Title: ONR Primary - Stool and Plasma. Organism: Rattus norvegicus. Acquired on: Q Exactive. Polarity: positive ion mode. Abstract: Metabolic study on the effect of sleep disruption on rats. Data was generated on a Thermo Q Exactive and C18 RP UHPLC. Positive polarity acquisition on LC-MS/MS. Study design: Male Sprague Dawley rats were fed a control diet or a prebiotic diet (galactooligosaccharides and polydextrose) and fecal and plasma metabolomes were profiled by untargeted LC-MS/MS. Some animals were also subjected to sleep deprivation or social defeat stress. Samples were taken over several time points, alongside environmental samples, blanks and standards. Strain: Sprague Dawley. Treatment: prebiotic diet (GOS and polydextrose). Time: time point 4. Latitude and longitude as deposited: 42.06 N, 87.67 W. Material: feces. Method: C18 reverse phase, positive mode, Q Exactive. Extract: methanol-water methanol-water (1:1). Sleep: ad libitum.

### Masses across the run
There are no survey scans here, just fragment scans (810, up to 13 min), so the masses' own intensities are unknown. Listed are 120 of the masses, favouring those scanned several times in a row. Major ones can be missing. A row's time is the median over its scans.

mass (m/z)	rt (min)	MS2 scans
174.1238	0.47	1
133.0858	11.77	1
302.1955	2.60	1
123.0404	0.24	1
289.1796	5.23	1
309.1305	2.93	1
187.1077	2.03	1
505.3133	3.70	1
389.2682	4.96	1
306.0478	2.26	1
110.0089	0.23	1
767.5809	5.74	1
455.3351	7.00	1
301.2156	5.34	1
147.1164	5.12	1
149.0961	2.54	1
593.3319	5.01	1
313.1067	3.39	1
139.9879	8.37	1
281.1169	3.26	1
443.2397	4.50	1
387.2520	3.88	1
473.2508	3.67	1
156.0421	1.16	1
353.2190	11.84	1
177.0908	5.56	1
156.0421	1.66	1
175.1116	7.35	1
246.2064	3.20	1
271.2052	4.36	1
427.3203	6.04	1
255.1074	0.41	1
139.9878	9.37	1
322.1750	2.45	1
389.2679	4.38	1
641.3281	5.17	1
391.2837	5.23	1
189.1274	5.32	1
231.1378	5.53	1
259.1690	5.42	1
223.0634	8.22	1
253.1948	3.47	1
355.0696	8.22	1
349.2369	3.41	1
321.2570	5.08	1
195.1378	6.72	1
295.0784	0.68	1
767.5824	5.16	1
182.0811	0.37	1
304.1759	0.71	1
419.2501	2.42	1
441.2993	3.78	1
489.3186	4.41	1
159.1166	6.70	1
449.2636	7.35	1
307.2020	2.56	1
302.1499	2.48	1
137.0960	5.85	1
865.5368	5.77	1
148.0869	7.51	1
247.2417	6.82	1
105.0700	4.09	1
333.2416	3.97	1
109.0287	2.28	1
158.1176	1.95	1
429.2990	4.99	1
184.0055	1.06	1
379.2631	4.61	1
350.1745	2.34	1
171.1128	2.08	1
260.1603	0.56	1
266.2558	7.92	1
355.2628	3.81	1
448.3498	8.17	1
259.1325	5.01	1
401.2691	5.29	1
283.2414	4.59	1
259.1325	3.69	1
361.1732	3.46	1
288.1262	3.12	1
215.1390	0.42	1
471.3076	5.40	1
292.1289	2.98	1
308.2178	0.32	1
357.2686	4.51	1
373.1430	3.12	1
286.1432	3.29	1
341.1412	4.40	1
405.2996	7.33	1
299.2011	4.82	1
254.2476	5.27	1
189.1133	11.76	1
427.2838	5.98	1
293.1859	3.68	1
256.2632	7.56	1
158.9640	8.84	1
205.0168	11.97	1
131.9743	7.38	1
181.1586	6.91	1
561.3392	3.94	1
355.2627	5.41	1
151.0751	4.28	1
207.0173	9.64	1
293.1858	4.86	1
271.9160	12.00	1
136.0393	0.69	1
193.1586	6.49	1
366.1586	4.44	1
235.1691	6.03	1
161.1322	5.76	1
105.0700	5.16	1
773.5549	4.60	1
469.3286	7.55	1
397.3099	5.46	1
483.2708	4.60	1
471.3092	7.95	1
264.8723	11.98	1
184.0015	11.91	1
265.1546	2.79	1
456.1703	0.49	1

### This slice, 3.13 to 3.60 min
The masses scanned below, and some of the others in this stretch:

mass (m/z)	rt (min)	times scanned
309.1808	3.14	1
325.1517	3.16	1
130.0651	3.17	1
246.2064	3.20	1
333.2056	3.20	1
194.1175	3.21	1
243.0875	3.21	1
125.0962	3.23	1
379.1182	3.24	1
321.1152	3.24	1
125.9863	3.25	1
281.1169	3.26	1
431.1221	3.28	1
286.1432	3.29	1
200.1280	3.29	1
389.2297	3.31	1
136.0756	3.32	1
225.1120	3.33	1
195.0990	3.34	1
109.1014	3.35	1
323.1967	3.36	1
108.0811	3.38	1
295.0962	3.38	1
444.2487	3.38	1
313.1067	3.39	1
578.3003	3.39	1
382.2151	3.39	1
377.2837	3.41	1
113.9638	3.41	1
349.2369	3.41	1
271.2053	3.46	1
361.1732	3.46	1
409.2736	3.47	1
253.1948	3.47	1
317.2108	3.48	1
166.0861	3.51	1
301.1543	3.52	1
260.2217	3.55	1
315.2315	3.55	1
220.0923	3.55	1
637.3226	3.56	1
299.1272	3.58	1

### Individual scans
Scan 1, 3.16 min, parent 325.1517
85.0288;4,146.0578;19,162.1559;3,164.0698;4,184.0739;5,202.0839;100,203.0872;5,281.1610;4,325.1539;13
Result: C17H22N2NaO3+; most likely C17H22N2O3 as [M+Na]+. No structure assigned. Estimated probability 0.72.
Peaks:
- m/z 146.0578 C7H9NNaO+
- m/z 202.0839 C10H13NNaO2+
- m/z 325.1539 precursor

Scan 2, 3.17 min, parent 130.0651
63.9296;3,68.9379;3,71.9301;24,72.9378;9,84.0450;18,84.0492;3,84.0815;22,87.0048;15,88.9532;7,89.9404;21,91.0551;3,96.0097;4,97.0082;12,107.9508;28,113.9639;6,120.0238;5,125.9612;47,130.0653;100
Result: Tentative composition C9H8N+. Some main peaks are unassigned, so the spectrum may be mixed.

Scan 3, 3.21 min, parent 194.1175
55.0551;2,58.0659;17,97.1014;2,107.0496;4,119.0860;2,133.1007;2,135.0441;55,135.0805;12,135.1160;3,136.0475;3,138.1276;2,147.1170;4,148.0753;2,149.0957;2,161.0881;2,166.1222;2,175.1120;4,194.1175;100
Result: Tentatively (4-carboxyphenyl)methyl-trimethylazanium, C[N+](C)(C)Cc1ccc(C(=O)O)cc1 (C11H16NO2, [M]+). Estimated probability 0.54.
Candidates for C11H16NO2 [M]+, with the chance of each:
- (4-carboxyphenyl)methyl-trimethylazanium, C[N+](C)(C)Cc1ccc(C(=O)O)cc1, p=0.54
- (3-carboxyphenyl)methyl-trimethylazanium, C[N+](C)(C)Cc1cccc(C(=O)O)c1, p=0.06
- none of these, p=0.40
Peaks:
- m/z 58.0659 C3H8N+
- m/z 97.1014 C7H13+ (C4H3NO2 lost)
- m/z 107.0496 C7H7O+ (C4H9NO lost)
- m/z 133.1007 C10H13+ (CH3NO2 lost)
- m/z 135.0441 C8H7O2+ (C3H9N lost)
- m/z 135.0805 C9H11O+ (C2H5NO lost)
- m/z 148.0753 C9H10NO+ (C2H6O lost)
- m/z 194.1175 precursor

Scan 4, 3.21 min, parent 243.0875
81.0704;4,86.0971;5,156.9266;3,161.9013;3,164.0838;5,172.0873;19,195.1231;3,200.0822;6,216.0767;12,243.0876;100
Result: Tentatively lumichrome, Cc1cc2nc3[nH]c(=O)[nH]c(=O)c3nc2cc1C (C12H10N4O2, [M+H]+). Estimated probability 0.62. Likely class: Pteridines and derivatives.
Candidates for C12H10N4O2 [M+H]+, with the chance of each:
- lumichrome, Cc1cc2nc3[nH]c(=O)[nH]c(=O)c3nc2cc1C, p=0.62
- 9,10-dimethylbenzo[g]pteridine-2,4-dione, Cc1cccc2nc3c(=O)[nH]c(=O)nc-3n(C)c12, p=0.04
- none of these, p=0.34
Peaks:
- m/z 172.0873 C10H10N3+ (C2HNO2 lost)
- m/z 200.0822 C11H10N3O+ (HNCO lost)
- m/z 216.0767 C11H10N3O2+ (HCN lost)
- m/z 243.0876 precursor

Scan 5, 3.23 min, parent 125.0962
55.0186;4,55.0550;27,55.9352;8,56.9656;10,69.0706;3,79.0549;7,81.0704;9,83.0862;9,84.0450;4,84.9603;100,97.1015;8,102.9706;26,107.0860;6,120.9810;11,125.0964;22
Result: C8H13O+; most likely C8H12O as [M+H]+. No structure assigned. Some main peaks are unassigned, so the spectrum may be mixed.

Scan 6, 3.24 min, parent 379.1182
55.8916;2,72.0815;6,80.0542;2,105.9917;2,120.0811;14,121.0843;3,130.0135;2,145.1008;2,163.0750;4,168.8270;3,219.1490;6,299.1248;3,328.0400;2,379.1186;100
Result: Fragments with one fitting formula: 120.0811 C8H10N+, 72.0815 C4H10N+. Often a marker: 120.0811 (phenylalanine immonium); isomers are possible.

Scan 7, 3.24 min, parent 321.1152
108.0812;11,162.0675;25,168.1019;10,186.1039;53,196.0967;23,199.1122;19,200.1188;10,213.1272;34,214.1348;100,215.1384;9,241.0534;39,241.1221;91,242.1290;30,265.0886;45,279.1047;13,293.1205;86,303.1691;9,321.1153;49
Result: Neutral losses: CO to 293.1205, C2H2O to 279.1047. Formula candidates: C17H21O4S+ 0.56. If C17H21O4S+: fragments: 293.1205 C16H21O3S+, 279.1047 C15H19O3S+, 241.1221 C16H17O2+, 241.0534 C11H13O4S+, 213.1272 C15H17O+, 199.1122 C14H15O+.

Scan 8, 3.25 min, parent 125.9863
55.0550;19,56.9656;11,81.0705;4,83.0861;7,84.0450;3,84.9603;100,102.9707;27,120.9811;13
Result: Likely inorganic or metal-containing ion. This scan alone may not settle the call. Estimated probability 0.75.

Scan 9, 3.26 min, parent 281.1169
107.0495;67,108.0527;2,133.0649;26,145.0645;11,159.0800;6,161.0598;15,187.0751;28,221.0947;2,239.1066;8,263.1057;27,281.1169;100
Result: Composition C18H17O3+; not identified further. Estimated probability 1.00.
Candidates, with the chance of each:
- Enterolactone, O=C1OCC(Cc2cccc(O)c2)C1Cc1cccc(O)c1 as [M+H-H2O]+, p=0.24
- O=CC(=Cc1ccc(O)cc1)CC=Cc1ccc(O)cc1 as [M+H]+, p=0.09
- none of these, p=0.67
Peaks:
- m/z 107.0495 C7H7O+
- m/z 133.0649 C9H9O+
- m/z 145.0645 C10H9O+
- m/z 159.0800 C11H11O+
- m/z 161.0598 C10H9O2+
- m/z 187.0751 C12H11O2+ (C6H6O lost)
- m/z 239.1066 C16H15O2+ (C2H2O lost)
- m/z 281.1169 precursor

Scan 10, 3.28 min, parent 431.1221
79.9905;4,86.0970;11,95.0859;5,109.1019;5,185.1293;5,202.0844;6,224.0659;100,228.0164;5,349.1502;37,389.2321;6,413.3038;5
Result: Fragments with one fitting formula: 86.0970 C5H12N+. Formula candidates: C16H23N4O8S+ 0.12.

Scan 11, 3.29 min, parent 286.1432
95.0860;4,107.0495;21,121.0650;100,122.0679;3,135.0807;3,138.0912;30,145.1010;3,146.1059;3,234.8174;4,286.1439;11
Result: [M+H]+ of C17H19NO3, probably 3-(4-hydroxyphenyl)-N-[2-(4-hydroxyphenyl)ethyl]propanamide, O=C(CCc1ccc(O)cc1)NCCc1ccc(O)cc1. Estimated probability 0.72. Likely class: Phenols.
Candidates for C17H19NO3 [M+H]+, with the chance of each:
- 3-(4-hydroxyphenyl)-N-[2-(4-hydroxyphenyl)ethyl]propanamide, O=C(CCc1ccc(O)cc1)NCCc1ccc(O)cc1, p=0.72
- none of these, p=0.28
Peaks:
- m/z 95.0860 C7H11+
- m/z 107.0495 C7H7O+ hydroxybenzyl
- m/z 121.0650 C8H9O+ (*CCc1ccc(O)cc1)
- m/z 138.0912 C8H12NO+ (*NCCc1ccc(O)cc1)
- m/z 286.1439 precursor

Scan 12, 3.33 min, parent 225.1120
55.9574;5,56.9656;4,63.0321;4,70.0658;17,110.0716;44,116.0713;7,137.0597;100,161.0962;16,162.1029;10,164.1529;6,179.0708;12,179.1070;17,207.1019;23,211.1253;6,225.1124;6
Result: Neutral losses: H2O to 207.1019, CH2O2 to 179.1070, C2H6O to 179.0708, CH2O2 + H2O to 161.0962. Fragments with one fitting formula: 162.1029 C9H12N3+, 116.0713 C5H10NO2+, 110.0716 C5H8N3+, 70.0658 C4H8N+. Often a marker: 110.0716 (histidine immonium), 70.0658 (proline immonium); isomers are possible.

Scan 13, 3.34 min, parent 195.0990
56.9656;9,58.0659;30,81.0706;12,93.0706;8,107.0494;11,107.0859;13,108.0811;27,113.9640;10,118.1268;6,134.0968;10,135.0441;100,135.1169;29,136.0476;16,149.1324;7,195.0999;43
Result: Tentative composition C7H11N6O+. Possibly formed in the source.

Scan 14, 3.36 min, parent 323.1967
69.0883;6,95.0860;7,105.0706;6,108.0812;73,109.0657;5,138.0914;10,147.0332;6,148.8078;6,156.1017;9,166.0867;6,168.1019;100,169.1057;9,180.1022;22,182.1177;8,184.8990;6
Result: Tentative composition C17H27N2O4+. Estimated probability 0.64.
Peaks:
- m/z 95.0860 C7H11+
- m/z 105.0706 C8H9+
- m/z 108.0812 C7H10N+
- m/z 109.0657 C7H9O+
- m/z 138.0914 C8H12NO+
- m/z 156.1017 C8H14NO2+
- m/z 166.0867 C9H12NO2+
- m/z 168.1019 C9H14NO2+
- m/z 180.1022 C10H14NO2+
- m/z 182.1177 C10H16NO2+

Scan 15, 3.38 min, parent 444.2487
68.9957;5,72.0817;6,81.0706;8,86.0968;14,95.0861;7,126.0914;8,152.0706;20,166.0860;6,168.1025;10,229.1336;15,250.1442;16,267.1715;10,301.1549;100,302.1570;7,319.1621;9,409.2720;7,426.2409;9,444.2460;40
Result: Tentative composition C24H34N3O5+. Estimated probability 0.78.
Peaks:
- m/z 72.0817 C4H10N+
- m/z 81.0706 C6H9+
- m/z 86.0968 C5H12N+
- m/z 95.0861 C7H11+
- m/z 126.0914 C7H12NO+
- m/z 152.0706 C8H10NO2+
- m/z 166.0860 C9H12NO2+
- m/z 168.1025 C9H14NO2+
- m/z 229.1336 C14H17N2O+
- m/z 250.1442 C14H20NO3+
- m/z 267.1715 C14H23N2O3+
- m/z 301.1549 C17H21N2O3+
- m/z 426.2409 C24H32N3O4+ (H2O lost)
- m/z 444.2460 precursor

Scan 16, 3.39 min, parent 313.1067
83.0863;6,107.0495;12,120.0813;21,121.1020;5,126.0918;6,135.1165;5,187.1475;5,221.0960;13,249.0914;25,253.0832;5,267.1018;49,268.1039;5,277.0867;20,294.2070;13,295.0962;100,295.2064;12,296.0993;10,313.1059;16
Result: Neutral losses: H2O to 295.0962, 2 H2O to 277.0867, CH2O2 to 267.1018, CH2O2 + H2O to 249.0914. Formula candidates: C18H17O5+ 0.97. If right, neutral C18H16O5, [M+H]+. If C18H17O5+: fragments: 295.0962 C18H15O4+, 277.0867 C18H13O3+, 267.1018 C17H15O3+, 249.0914 C17H13O2+, 221.0960 C16H13O+, 107.0495 C7H7O+, 83.0863 C6H11+. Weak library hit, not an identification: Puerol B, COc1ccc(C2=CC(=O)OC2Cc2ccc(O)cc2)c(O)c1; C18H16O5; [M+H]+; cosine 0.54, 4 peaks.

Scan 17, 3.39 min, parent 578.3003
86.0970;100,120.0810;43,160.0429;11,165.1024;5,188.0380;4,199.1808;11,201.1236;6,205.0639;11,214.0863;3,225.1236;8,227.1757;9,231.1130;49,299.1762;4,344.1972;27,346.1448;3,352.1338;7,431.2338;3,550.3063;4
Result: Tentative composition C28H44N5O6S+. Estimated probability 0.65.
Peaks:
- m/z 86.0970 C5H12N+
- m/z 120.0810 C8H10N+
- m/z 160.0429 C6H10NO2S+
- m/z 165.1024 C9H13N2O+
- m/z 199.1808 C11H23N2O+
- m/z 201.1236 C9H17N2O3+
- m/z 205.0639 C7H13N2O3S+
- m/z 225.1236 C11H17N2O3+
- m/z 227.1757 C12H23N2O2+
- m/z 231.1130 C13H15N2O2+
- m/z 352.1338 C16H22N3O4S+

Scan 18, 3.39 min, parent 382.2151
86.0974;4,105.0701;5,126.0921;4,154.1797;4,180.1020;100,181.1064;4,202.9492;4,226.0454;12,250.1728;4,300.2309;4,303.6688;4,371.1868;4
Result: Fragments with one fitting formula: 105.0701 C8H9+. Formula candidates: C20H33NO4P+ 0.17.

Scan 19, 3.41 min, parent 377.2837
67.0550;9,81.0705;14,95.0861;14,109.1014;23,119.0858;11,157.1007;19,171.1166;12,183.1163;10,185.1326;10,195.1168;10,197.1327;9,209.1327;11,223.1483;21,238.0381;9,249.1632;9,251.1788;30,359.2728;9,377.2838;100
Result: C27H37O+; most likely C27H40O3 as [M+H-2H2O]+. No structure assigned. Estimated probability 0.71. Likely class: Steroids and steroid derivatives.
Candidates for C27H40O3 [M+H-2H2O]+, with the chance of each:
- Calcipotriol, C=C1C(=CC=C2CCCC3(C)C2CCC3C(C)C=CC(O)C2CC2)CC(O)CC1O, p=0.37
- CC(C=CC(O)C1CC1)C1CCC2C3=CC=C4CC(O)CC(O)C4(C)C3CCC21C, p=0.16
- none of these, p=0.47
Peaks:
- m/z 67.0550 C5H7+
- m/z 81.0705 C6H9+
- m/z 95.0861 C7H11+
- m/z 109.1014 C8H13+
- m/z 119.0858 C9H11+
- m/z 157.1007 C12H13+
- m/z 171.1166 C13H15+
- m/z 183.1163 C14H15+
- m/z 185.1326 C14H17+
- m/z 195.1168 C15H15+
- m/z 197.1327 C15H17+
- m/z 209.1327 C16H17+
- m/z 223.1483 C17H19+
- m/z 359.2728 C27H35+ (H2O lost)
- m/z 377.2838 precursor

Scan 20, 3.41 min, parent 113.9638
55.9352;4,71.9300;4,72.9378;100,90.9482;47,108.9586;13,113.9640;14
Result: Reads as iron adduct ion (FeC2H4NO+). Estimated probability 0.97.

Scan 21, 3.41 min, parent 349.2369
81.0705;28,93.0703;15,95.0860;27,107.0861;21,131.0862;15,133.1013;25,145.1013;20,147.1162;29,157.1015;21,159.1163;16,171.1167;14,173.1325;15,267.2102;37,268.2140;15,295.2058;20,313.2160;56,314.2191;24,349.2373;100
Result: C21H33O4+; most likely C21H32O4 as [M+H]+. No structure assigned. Estimated probability 0.82.
Candidates for C21H32O4 [M+H]+, with the chance of each:
- Alfadolone, CC12CC(=O)C3C(CCC4CC(O)CCC43C)C1CCC2C(=O)CO, p=0.18
- CC1(O)OC2OC3CC24C(CCC14)C1CCC2CC(O)CCC2(C)C31, p=0.05
- CC1CC2C3CCC4CC(O)CCC4(C)C3C(=O)CC2(C)C1C(=O)O, p=0.05
- CC(=O)C1(O)CCC2C3CCC4CC(O)CCC4(C)C3C(=O)CC21C, p=0.05
- CC12CC(=O)C3C(CCC4CC(O)CCC43C)C1CCC2CC(=O)O, p=0.04
- none of these, p=0.63
Peaks:
- m/z 81.0705 C6H9+
- m/z 93.0703 C7H9+
- m/z 95.0860 C7H11+
- m/z 107.0861 C8H11+
- m/z 131.0862 C10H11+
- m/z 133.1013 C10H13+
- m/z 145.1013 C11H13+
- m/z 147.1162 C11H15+
- m/z 157.1015 C12H13+
- m/z 159.1163 C12H15+
- m/z 171.1167 C13H15+
- m/z 173.1325 C13H17+
- m/z 267.2102 C20H27+
- m/z 295.2058 C21H27O+ (3 H2O lost)
- m/z 313.2160 C21H29O2+ (2 H2O lost)
- m/z 349.2373 precursor

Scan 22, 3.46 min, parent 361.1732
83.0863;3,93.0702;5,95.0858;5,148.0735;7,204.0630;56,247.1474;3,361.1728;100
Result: Tentative composition C17H26N2NaO5+. This scan alone may not settle the call. Estimated probability 0.70.
Peaks:
- m/z 83.0863 C6H11+
- m/z 93.0702 C7H9+
- m/z 95.0858 C7H11+
- m/z 148.0735 C7H11NNaO+
- m/z 204.0630 C9H11NNaO3+
- m/z 361.1728 precursor

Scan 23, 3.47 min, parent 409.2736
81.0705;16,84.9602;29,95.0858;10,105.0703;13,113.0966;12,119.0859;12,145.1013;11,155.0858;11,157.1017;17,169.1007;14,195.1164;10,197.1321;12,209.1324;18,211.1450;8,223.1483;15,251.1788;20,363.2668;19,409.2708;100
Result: Fragments with one fitting formula: 157.1017 C12H13+, 155.0858 C12H11+, 145.1013 C11H13+, 119.0859 C9H11+, 113.0966 C7H13O+, 105.0703 C8H9+, 95.0858 C7H11+, 81.0705 C6H9+.

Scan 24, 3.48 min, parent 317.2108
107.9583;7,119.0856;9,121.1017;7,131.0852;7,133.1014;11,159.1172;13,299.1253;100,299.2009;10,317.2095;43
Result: Tentative composition C20H29O3+.

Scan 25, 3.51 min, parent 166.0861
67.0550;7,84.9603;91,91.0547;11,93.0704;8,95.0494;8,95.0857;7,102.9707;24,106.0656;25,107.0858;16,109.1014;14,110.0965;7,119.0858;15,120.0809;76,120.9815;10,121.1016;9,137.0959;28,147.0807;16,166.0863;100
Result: C9H12NO2+; most likely C9H11NO2 as [M+H]+. No structure assigned.

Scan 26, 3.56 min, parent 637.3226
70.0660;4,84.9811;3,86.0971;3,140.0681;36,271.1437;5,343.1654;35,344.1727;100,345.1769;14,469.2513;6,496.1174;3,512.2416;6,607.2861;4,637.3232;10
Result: C34H45N4O8+; most likely C17H22N2O4 as [2M+H]+. No structure assigned. This ion alone may not settle the call. Estimated probability 0.77.
Peaks:
- m/z 271.1437 C16H19N2O2+
- m/z 343.1654 C19H23N2O4+
- m/z 344.1727 C19H24N2O4+•
- m/z 637.3232 precursor

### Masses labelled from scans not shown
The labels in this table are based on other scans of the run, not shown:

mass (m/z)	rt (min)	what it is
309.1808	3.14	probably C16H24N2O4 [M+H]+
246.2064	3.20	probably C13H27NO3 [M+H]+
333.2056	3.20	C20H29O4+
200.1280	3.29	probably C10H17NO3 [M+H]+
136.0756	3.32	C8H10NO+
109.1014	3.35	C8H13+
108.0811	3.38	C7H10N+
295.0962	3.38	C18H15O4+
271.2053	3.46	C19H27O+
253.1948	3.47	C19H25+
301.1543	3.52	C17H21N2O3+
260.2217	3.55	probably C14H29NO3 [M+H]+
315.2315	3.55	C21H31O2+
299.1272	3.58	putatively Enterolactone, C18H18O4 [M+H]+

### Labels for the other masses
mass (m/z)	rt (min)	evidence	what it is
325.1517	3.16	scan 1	probably C17H22N2O3 [M+Na]+
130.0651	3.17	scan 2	tentatively C9H8N+ (the spectrum may be mixed)
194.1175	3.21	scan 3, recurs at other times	tentatively (4-carboxyphenyl)methyl-trimethylazanium, C11H16NO2 [M]+, usually a lab contaminant (perhaps background, or a peak's tail)
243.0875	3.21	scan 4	tentatively lumichrome, C12H10N4O2 [M+H]+
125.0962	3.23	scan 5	probably C8H12O [M+H]+ (the spectrum may be mixed)
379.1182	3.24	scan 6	unassigned
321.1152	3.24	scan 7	unassigned
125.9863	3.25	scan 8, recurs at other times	probably an inorganic or metal-containing ion (perhaps background, or a peak's tail)
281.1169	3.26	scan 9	C18H17O3+
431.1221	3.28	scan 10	unassigned
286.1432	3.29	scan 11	likely 3-(4-hydroxyphenyl)-N-[2-(4-hydroxyphenyl)ethyl]propanamide, C17H19NO3 [M+H]+
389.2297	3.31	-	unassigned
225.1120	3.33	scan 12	unassigned
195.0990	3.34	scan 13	tentatively C7H11N6O+
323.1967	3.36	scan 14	tentatively C17H27N2O4+
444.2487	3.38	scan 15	tentatively C24H34N3O5+
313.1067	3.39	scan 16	unassigned
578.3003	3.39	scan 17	tentatively C28H44N5O6S+
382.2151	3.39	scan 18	unassigned
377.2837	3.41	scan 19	probably C27H40O3 [M+H-2H2O]+
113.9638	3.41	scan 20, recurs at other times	probably an iron adduct ion (perhaps background, or a peak's tail)
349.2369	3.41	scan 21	probably C21H32O4 [M+H]+
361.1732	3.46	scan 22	tentatively C17H26N2NaO5+
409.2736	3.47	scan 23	unassigned
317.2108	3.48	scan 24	tentatively C20H29O3+
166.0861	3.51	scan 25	probably C9H11NO2 [M+H]+
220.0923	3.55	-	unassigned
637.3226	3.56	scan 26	probably C17H22N2O4 [2M+H]+